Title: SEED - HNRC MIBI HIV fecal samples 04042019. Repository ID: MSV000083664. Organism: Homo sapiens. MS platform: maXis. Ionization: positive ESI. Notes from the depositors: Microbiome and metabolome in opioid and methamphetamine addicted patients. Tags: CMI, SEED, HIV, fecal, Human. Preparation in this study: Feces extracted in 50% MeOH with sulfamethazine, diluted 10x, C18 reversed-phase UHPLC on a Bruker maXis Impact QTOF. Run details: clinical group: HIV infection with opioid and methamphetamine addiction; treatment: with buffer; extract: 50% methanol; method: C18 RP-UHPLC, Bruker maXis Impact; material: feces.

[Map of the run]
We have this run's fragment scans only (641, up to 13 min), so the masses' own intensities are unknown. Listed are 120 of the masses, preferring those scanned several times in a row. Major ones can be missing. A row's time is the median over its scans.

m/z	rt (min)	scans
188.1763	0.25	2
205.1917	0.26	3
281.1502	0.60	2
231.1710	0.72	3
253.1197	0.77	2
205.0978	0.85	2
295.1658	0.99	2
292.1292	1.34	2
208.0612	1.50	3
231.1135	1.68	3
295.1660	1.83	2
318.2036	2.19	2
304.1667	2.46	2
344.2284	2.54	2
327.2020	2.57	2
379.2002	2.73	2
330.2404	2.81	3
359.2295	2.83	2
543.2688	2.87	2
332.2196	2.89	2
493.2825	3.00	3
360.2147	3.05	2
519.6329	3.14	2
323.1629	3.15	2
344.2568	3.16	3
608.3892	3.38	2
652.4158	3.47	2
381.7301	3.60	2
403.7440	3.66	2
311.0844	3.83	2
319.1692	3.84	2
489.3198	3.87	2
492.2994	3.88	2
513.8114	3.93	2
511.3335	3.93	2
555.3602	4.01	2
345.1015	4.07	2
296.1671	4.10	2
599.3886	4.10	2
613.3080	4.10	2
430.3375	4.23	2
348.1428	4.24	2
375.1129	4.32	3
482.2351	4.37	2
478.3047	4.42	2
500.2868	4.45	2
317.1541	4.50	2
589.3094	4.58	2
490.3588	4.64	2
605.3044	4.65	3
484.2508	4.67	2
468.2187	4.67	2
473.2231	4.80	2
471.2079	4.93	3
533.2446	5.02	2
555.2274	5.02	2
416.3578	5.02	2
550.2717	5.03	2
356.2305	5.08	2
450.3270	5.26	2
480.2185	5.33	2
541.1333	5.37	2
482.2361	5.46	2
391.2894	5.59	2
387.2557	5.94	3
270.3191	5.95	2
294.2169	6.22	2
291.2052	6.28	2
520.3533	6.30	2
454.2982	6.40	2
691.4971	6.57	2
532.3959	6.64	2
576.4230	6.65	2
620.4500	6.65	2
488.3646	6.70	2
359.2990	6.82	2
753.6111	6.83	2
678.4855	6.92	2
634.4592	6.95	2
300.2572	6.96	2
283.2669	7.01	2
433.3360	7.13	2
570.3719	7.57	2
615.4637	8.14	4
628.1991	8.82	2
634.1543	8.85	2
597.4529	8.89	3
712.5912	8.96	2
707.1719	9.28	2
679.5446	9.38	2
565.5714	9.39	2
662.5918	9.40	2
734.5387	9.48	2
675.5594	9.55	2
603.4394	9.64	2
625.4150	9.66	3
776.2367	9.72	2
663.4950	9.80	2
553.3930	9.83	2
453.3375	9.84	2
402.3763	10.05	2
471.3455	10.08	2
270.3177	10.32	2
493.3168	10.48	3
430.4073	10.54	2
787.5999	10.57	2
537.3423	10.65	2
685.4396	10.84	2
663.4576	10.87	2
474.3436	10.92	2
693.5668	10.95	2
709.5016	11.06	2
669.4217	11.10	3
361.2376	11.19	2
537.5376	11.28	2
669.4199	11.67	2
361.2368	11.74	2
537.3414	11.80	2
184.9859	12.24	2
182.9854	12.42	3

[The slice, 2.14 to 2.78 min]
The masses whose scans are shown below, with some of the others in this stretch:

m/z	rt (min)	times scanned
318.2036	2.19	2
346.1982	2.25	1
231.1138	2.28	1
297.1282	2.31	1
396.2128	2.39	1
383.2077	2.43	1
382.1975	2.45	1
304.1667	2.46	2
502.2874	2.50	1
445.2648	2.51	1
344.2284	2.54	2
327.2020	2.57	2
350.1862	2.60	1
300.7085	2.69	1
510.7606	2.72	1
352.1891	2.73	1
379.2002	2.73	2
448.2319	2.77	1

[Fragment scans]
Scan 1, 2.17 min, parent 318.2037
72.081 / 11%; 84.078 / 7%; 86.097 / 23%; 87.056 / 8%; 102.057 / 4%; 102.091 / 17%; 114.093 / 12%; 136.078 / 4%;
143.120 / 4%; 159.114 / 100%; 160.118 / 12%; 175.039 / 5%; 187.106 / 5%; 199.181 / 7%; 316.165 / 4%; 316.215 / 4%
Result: C14H28N3O5+; most likely C14H27N3O5 as [M+H]+. No structure assigned. (p = 0.97). Class: Carboxylic acids and derivatives.
Peak assignments:
  72.081 C4H10N+
  86.097 C5H12N+
  87.056 C3H7N2O+
  102.057 C4H8NO2+
  102.091 C5H12NO+
  114.093 C6H12NO+
  143.120 C7H15N2O+
  159.114 C7H15N2O2+
  199.181 C11H23N2O+
Candidates for C14H27N3O5 [M+H]+, with the chance of each:
  Ser-Val-Leu, CC(C)CC(NC(=O)C(NC(=O)C(N)CO)C(C)C)C(=O)O, p=0.14
  Ser-Val-Ile, CCC(C)C(NC(=O)C(NC(=O)C(N)CO)C(C)C)C(=O)O, p=0.07
  none of these, p=0.79

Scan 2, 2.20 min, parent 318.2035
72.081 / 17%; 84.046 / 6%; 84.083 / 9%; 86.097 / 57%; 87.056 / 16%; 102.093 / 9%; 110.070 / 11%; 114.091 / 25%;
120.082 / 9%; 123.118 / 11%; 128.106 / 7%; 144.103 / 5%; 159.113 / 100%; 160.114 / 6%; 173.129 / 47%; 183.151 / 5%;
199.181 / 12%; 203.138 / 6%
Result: C14H28N3O5+; most likely C14H27N3O5 as [M+H]+. No structure assigned. (p = 0.97). Class: Carboxylic acids and derivatives.
Peak assignments:
  72.081 C4H10N+
  84.046 C4H6NO+
  86.097 C5H12N+
  87.056 C3H7N2O+
  102.093 C5H12NO+
  110.070 C5H8N3+
  114.091 C6H12NO+
  120.082 C8H10N+
  123.118 C9H15+
  128.106 C7H14NO+
  144.103 C7H14NO2+
  159.113 C7H15N2O2+
  173.129 C8H17N2O2+
  183.151 C10H19N2O+
  199.181 C11H23N2O+
Candidates for C14H27N3O5 [M+H]+, with the chance of each:
  Ser-Val-Leu, CC(C)CC(NC(=O)C(NC(=O)C(N)CO)C(C)C)C(=O)O, p=0.14
  Ser-Val-Ile, CCC(C)C(NC(=O)C(NC(=O)C(N)CO)C(C)C)C(=O)O, p=0.07
  none of these, p=0.79

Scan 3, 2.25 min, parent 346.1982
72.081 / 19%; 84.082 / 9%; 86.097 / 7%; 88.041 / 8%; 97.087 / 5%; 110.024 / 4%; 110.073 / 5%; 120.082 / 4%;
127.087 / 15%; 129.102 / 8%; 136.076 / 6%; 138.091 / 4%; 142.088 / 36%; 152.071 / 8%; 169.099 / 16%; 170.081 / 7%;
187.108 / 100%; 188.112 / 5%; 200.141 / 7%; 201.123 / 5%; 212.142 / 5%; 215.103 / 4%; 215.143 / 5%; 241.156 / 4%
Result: Tentatively Asp-Val-Leu, CC(C)CC(NC(=O)C(NC(=O)C(N)CC(=O)O)C(C)C)C(=O)O or a related isomer (C15H27N3O6, [M+H]+). (p = 0.50). Class: Polypeptides.
Peak assignments:
  72.081 C4H10N+
  84.082 C5H10N+
  86.097 C5H12N+
  88.041 C3H6NO2+
  110.024 C5H4NO2+
  110.073 C5H8N3+
  120.082 C8H10N+
  127.087 C6H11N2O+
  129.102 C6H13N2O+
  136.076 C8H10NO+
  138.091 C8H12NO+
  142.088 C7H12NO2+
  152.071 C8H10NO2+
  169.099 C8H13N2O2+
  170.081 C8H12NO3+
  187.108 C8H15N2O3+
  200.141 C9H18N3O2+
  201.123 C9H17N2O3+
  215.103 C9H15N2O4+
  241.156 C12H21N2O3+
Candidates for C15H27N3O6 [M+H]+, with the chance of each:
  Asp-Val-Leu, CC(C)CC(NC(=O)C(NC(=O)C(N)CC(=O)O)C(C)C)C(=O)O, p=0.17
  Asp-Val-Ile, CCC(C)C(NC(=O)C(NC(=O)C(N)CC(=O)O)C(C)C)C(=O)O, p=0.08
  none of these, p=0.75

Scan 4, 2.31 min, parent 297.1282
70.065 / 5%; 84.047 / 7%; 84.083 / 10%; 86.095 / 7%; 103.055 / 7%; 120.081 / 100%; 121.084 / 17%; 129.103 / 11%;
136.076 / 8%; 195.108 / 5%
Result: Tentatively H-Phe-Met-OH, CSCCC(NC(=O)C(N)Cc1ccccc1)C(=O)O or a related isomer (C14H20N2O3S, [M+H]+). (p = 0.69).
Peak assignments:
  70.065 C4H8N+
  103.055 C8H7+
  120.081 C8H10N+
  129.103 C6H13N2O+
  136.076 C8H10NO+

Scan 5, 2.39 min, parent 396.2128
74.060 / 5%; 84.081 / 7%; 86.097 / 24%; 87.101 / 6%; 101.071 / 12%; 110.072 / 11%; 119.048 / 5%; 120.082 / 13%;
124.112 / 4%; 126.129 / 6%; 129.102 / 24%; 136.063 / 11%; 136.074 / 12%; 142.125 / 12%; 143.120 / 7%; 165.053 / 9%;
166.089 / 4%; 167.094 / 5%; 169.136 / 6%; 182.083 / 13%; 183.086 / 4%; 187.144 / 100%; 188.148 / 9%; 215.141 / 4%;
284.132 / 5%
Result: C19H30N3O6+; most likely C19H29N3O6 as [M+H]+. No structure assigned. (p = 0.96).
Peak assignments:
  74.060 C3H8NO+
  84.081 C5H10N+
  86.097 C5H12N+
  101.071 C4H9N2O+
  110.072 C5H8N3+
  120.082 C8H10N+
  126.129 C8H16N+
  129.102 C6H13N2O+
  143.120 C7H15N2O+
  169.136 C9H17N2O+
  182.083 C9H12NO3+
  187.144 C9H19N2O2+
  215.141 C10H19N2O3+
  284.132 C17H18NO3+
Candidates for C19H29N3O6 [M+H]+, with the chance of each:
  Thr-Leu-Tyr, CC(C)CC(NC(=O)C(N)C(C)O)C(=O)NC(Cc1ccc(O)cc1)C(=O)O, p=0.27
  Thr-Ile-Tyr, CCC(C)C(NC(=O)C(N)C(C)O)C(=O)NC(Cc1ccc(O)cc1)C(=O)O, p=0.11
  none of these, p=0.62

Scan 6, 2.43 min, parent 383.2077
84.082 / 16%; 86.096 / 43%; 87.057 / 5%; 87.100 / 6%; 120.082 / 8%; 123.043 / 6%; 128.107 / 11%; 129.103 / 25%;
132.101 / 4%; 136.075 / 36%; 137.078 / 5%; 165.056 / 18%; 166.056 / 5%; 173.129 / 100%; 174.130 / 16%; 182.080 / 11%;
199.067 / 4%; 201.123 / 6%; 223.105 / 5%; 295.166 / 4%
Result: By mass alone: 120.082 C8H10N+, 86.096 C5H12N+, 84.082 C5H10N+. Possible markers: 86.096 (leucine or isoleucine immonium), 84.082 (lysine or pipecolate immonium).

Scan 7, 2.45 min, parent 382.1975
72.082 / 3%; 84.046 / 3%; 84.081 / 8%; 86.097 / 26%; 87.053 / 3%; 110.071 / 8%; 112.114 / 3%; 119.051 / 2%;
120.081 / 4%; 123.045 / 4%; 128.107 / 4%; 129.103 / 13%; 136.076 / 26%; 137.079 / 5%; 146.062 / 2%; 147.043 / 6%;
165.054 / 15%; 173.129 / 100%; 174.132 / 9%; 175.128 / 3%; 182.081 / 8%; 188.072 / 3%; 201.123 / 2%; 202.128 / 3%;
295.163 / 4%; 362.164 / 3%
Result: C18H28N3O6+; most likely C18H27N3O6 as [M+H]+. No structure assigned. (p = 0.97).
Peak assignments:
  84.081 C5H10N+
  86.097 C5H12N+
  110.071 C5H8N3+
  123.045 C7H7O2+
  129.103 C6H13N2O+
  136.076 C8H10NO+
  165.054 C9H9O3+
  173.129 C8H17N2O2+
  182.081 C9H12NO3+

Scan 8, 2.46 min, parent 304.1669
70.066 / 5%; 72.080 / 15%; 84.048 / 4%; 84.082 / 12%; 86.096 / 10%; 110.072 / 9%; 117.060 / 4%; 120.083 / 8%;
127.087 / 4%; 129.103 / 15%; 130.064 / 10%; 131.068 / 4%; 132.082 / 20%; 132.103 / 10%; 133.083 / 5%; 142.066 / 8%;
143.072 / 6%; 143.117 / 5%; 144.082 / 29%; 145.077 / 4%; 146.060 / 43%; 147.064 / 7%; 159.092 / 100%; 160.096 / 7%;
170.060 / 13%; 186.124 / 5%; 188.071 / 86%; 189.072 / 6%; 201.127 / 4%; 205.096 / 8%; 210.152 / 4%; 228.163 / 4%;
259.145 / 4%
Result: C16H22N3O3+; most likely C16H21N3O3 as [M+H]+. No structure assigned. (p = 0.94).
Peak assignments:
  70.066 C4H8N+
  72.080 C4H10N+
  84.082 C5H10N+
  86.096 C5H12N+
  110.072 C5H8N3+
  120.083 C8H10N+
  129.103 C6H13N2O+
  132.082 C9H10N+
  132.103 C6H14NO2+
  142.066 C10H8N+
  143.072 C7H11O3+
  143.117 C7H15N2O+
  144.082 C10H10N+
  146.060 C9H8NO+
  159.092 C10H11N2+
  170.060 C11H8NO+
  186.124 C8H16N3O2+
  188.071 C11H10NO2+
  201.127 C14H17O+
  205.096 C11H13N2O2+ (loss of C5H9NO)
  259.145 C15H19N2O2+ (loss of CH3NO)

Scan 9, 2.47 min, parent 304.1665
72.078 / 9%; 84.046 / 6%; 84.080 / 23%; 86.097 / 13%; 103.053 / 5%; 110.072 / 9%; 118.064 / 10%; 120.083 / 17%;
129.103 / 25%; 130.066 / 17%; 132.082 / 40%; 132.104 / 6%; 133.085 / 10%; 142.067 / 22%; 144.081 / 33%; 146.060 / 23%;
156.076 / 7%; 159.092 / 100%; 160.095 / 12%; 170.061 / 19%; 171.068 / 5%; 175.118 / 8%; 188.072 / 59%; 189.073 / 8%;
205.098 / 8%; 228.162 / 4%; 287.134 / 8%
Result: C16H22N3O3+; most likely C16H21N3O3 as [M+H]+. No structure assigned. (p = 0.92). Class: Carboxylic acids and derivatives.
Peak assignments:
  84.080 C5H10N+
  86.097 C5H12N+
  103.053 C8H7+
  110.072 C5H8N3+
  129.103 C6H13N2O+
  130.066 C9H8N+
  132.082 C9H10N+
  142.067 C10H8N+
  144.081 C10H10N+
  146.060 C9H8NO+
  156.076 C6H10N3O2+
  159.092 C10H11N2+
  170.061 C11H8NO+
  188.072 C11H10NO2+
  205.098 C11H13N2O2+ (loss of C5H9NO)

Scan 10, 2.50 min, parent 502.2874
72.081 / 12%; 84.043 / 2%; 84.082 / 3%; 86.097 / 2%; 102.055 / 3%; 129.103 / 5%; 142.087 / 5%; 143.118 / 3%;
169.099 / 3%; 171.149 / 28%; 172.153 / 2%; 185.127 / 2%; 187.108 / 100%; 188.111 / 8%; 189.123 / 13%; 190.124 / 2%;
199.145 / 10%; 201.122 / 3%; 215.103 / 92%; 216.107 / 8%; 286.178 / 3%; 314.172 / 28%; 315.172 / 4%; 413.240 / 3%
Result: Ion formula probably C22H40N5O8+. This spectrum alone may not be enough to confirm it. (p = 0.53).
Peak assignments:
  72.081 C4H10N+
  129.103 C6H13N2O+
  142.087 C7H12NO2+
  171.149 C9H19N2O+
  187.108 C8H15N2O3+
  189.123 C8H17N2O3+
  199.145 C10H19N2O2+
  215.103 C9H15N2O4+
  314.172 C14H24N3O5+

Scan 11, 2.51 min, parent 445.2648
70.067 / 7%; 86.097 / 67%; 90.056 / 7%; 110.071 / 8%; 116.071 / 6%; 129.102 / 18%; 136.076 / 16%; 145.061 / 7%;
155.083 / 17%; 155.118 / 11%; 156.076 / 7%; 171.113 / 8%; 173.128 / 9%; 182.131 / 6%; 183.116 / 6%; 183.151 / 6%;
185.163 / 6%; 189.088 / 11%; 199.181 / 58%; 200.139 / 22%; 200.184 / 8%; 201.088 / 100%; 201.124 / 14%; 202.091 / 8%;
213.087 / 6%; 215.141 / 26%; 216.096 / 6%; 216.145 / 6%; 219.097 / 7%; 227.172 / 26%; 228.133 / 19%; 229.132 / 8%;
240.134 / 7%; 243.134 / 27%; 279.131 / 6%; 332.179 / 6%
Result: Ion formula probably C20H37N4O7+. (p = 0.56).
Peak assignments:
  86.097 C5H12N+
  90.056 C3H8NO2+
  110.071 C5H8N3+
  116.071 C5H10NO2+
  129.102 C6H13N2O+
  136.076 C8H10NO+
  145.061 C5H9N2O3+
  155.083 C7H11N2O2+
  155.118 C8H15N2O+
  171.113 C8H15N2O2+
  173.128 C8H17N2O2+
  183.116 C14H15+
  183.151 C10H19N2O+
  189.088 C7H13N2O4+
  199.181 C11H23N2O+
  200.139 C9H18N3O2+
  201.088 C8H13N2O4+
  201.124 C9H17N2O3+
  213.087 C9H13N2O4+
  215.141 C10H19N2O3+
  219.097 C8H15N2O5+
  240.134 C11H18N3O3+
  243.134 C11H19N2O4+
  279.131 C9H19N4O6+

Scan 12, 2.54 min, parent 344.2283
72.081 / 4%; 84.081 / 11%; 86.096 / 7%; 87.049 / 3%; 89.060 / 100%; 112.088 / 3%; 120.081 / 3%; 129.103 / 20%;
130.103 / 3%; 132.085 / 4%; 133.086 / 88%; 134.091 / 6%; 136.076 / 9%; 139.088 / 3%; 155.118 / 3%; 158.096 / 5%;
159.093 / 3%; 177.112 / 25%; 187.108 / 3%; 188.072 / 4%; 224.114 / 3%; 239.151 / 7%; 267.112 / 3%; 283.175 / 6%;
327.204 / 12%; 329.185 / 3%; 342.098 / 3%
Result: [M+NH4]+ of C14H30O8: heptaethylene glycol, OCCOCCOCCOCCOCCOCCOCCO. (p = 0.92).
Peak assignments:
  89.060 C4H9O2+ from *CCOCCO
  133.086 C6H13O3+ from *CCOCCOCCO
  158.096 C11H12N+
  177.112 C8H17O4+ from *CCOCCOCCOCCO
  239.151 C10H23O6+ from *OCCOCCOCCOCCOCCO
  283.175 C12H27O7+ from *OCCOCCOCCOCCOCCOCCO
  327.204 C14H31O8+ (loss of NH3)
Candidates for C14H30O8 [M+NH4]+, with the chance of each:
  heptaethylene glycol, OCCOCCOCCOCCOCCOCCOCCO, p=0.92
  none of these, p=0.08

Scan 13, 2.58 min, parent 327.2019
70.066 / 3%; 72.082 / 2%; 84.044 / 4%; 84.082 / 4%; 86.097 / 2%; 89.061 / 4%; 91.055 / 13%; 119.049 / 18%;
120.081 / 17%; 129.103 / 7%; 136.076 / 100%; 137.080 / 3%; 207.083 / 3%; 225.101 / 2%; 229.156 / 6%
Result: Comes out with scan 12, and the two masses fit one molecule, C14H30O8, as [M+NH4]+ there and [M+H]+ here. Without that clue: By mass alone: 120.081 C8H10N+, 91.055 C7H7+. Possible markers: 120.081 (phenylalanine immonium). Candidate ion formulas, none certain: C15H27N4O4+, score 0.15.

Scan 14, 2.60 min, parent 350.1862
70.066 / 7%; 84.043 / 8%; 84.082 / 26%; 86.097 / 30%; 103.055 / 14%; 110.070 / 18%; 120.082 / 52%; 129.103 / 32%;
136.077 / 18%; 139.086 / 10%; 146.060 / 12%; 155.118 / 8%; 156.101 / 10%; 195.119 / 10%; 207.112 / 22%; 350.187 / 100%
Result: Ion formula probably C21H24N3O2+. (p = 0.72).
Peak assignments:
  70.066 C4H8N+
  84.082 C5H10N+
  86.097 C5H12N+
  103.055 C8H7+
  120.082 C8H10N+
  129.103 C6H13N2O+
  136.077 C8H10NO+
  139.086 C7H11N2O+
  146.060 C9H8NO+
  155.118 C8H15N2O+
  195.119 C15H15+
  207.112 C11H15N2O2+
  350.187 precursor

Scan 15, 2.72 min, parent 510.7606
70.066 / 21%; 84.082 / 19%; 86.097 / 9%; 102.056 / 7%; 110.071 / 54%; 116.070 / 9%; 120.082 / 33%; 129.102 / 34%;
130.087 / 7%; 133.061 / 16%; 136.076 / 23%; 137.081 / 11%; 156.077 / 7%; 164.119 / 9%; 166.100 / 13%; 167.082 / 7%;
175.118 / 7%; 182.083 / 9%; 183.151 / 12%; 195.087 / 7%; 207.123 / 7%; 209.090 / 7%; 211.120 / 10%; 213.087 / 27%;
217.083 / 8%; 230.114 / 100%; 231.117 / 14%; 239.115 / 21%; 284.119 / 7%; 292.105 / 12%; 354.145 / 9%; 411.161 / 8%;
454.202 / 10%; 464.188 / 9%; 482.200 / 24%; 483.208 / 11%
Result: By mass alone: 120.082 C8H10N+, 116.070 C5H10NO2+, 102.056 C4H8NO2+, 86.097 C5H12N+, 84.082 C5H10N+, 70.066 C4H8N+. Possible markers: 120.082 (phenylalanine immonium), 84.082 (lysine or pipecolate immonium), 70.066 (proline immonium).

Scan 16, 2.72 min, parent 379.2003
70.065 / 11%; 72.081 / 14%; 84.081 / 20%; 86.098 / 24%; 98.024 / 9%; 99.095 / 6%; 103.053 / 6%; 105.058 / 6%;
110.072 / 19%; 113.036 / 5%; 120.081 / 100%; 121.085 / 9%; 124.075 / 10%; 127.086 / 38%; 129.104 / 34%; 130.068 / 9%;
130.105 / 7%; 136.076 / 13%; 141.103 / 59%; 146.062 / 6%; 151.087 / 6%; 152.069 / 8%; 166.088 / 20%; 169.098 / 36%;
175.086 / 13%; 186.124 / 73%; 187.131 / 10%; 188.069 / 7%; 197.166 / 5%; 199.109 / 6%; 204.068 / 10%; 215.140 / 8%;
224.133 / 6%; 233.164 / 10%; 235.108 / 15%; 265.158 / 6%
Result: Ion formula probably C18H27N4O5+. This scan alone may not settle the call. (p = 0.68).
Peak assignments:
  70.065 C4H8N+
  72.081 C4H10N+
  84.081 C5H10N+
  86.098 C5H12N+
  98.024 C4H4NO2+
  110.072 C5H8N3+
  113.036 C4H5N2O2+
  120.081 C8H10N+
  124.075 C7H10NO+
  127.086 C6H11N2O+
  129.104 C6H13N2O+
  136.076 C8H10NO+
  141.103 C7H13N2O+
  151.087 C8H11N2O+
  166.088 C9H12NO2+
  169.098 C8H13N2O2+
  175.086 C10H11N2O+
  186.124 C8H16N3O2+
  197.166 C11H21N2O+
  199.109 C9H15N2O3+
  204.068 C11H10NO3+
  215.140 C10H19N2O3+
  233.164 C14H21N2O+
  235.108 C12H15N2O3+
Candidates for C18H26N4O5 [M+H]+, with the chance of each:
  Asn-Val-Phe, CC(C)C(NC(=O)C(N)CC(N)=O)C(=O)NC(Cc1ccccc1)C(=O)O, p=0.41
  none of these, p=0.59

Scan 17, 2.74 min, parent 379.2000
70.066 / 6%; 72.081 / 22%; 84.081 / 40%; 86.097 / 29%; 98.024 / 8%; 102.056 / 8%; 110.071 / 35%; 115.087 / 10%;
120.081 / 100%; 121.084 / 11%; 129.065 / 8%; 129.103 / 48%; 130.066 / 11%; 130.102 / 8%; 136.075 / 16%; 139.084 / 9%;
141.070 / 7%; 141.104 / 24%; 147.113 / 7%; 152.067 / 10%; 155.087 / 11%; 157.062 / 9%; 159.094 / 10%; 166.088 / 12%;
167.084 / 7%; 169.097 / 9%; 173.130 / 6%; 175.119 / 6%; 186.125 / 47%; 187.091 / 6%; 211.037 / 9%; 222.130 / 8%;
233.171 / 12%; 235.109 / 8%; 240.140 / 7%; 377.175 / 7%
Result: Ion formula probably C18H27N4O5+. This scan alone may not settle the call. (p = 0.64).
Peak assignments:
  70.066 C4H8N+
  72.081 C4H10N+
  84.081 C5H10N+
  86.097 C5H12N+
  98.024 C4H4NO2+
  102.056 C4H8NO2+
  110.071 C5H8N3+
  115.087 C5H11N2O+
  120.081 C8H10N+
  129.103 C6H13N2O+
  130.066 C9H8N+
  141.070 C11H9+
  141.104 C7H13N2O+
  147.113 C6H15N2O2+
  152.067 C3H10N3O4+
  155.087 C12H11+
  157.062 C6H9N2O3+
  166.088 C9H12NO2+
  169.097 C8H13N2O2+
  173.130 C8H17N2O2+
  175.119 C6H15N4O2+
  186.125 C8H16N3O2+
  211.037 C8H7N2O5+
  222.130 C16H16N+
  235.109 C12H15N2O3+
  240.140 C16H18NO+
Candidates for C18H26N4O5 [M+H]+, with the chance of each:
  Asn-Val-Phe, CC(C)C(NC(=O)C(N)CC(N)=O)C(=O)NC(Cc1ccccc1)C(=O)O, p=0.35
  none of these, p=0.65

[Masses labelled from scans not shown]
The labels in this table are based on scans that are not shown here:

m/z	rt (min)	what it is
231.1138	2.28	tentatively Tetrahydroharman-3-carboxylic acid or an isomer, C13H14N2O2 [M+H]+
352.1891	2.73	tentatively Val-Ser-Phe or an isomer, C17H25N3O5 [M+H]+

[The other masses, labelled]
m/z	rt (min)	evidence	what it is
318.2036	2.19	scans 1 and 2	probably C14H27N3O5 [M+H]+
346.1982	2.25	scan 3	tentatively Asp-Val-Leu or an isomer, C15H27N3O6 [M+H]+
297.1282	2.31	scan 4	tentatively H-Phe-Met-OH or an isomer, C14H20N2O3S [M+H]+
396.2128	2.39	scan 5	probably C19H29N3O6 [M+H]+
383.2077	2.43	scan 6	unknown
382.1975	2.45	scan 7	probably C18H27N3O6 [M+H]+
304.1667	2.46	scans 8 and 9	probably C16H21N3O3 [M+H]+
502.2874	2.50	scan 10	tentatively C22H40N5O8+
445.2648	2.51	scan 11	tentatively C20H37N4O7+
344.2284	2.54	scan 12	heptaethylene glycol, C14H30O8 [M+NH4]+, usually a lab contaminant
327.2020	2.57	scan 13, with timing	probably [M+H]+ of the molecule that gives 344.2284 (heptaethylene glycol), usually a lab contaminant
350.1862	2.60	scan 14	tentatively C21H24N3O2+
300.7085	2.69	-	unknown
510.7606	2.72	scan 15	unknown
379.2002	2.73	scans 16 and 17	tentatively C18H27N4O5+
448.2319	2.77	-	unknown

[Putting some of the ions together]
- At 2.54 min, 2 masses probably come from one molecule, heptaethylene glycol (C14H30O8), usually a lab contaminant: 344.2284 [M+NH4]+ and 327.2020 [M+H]+.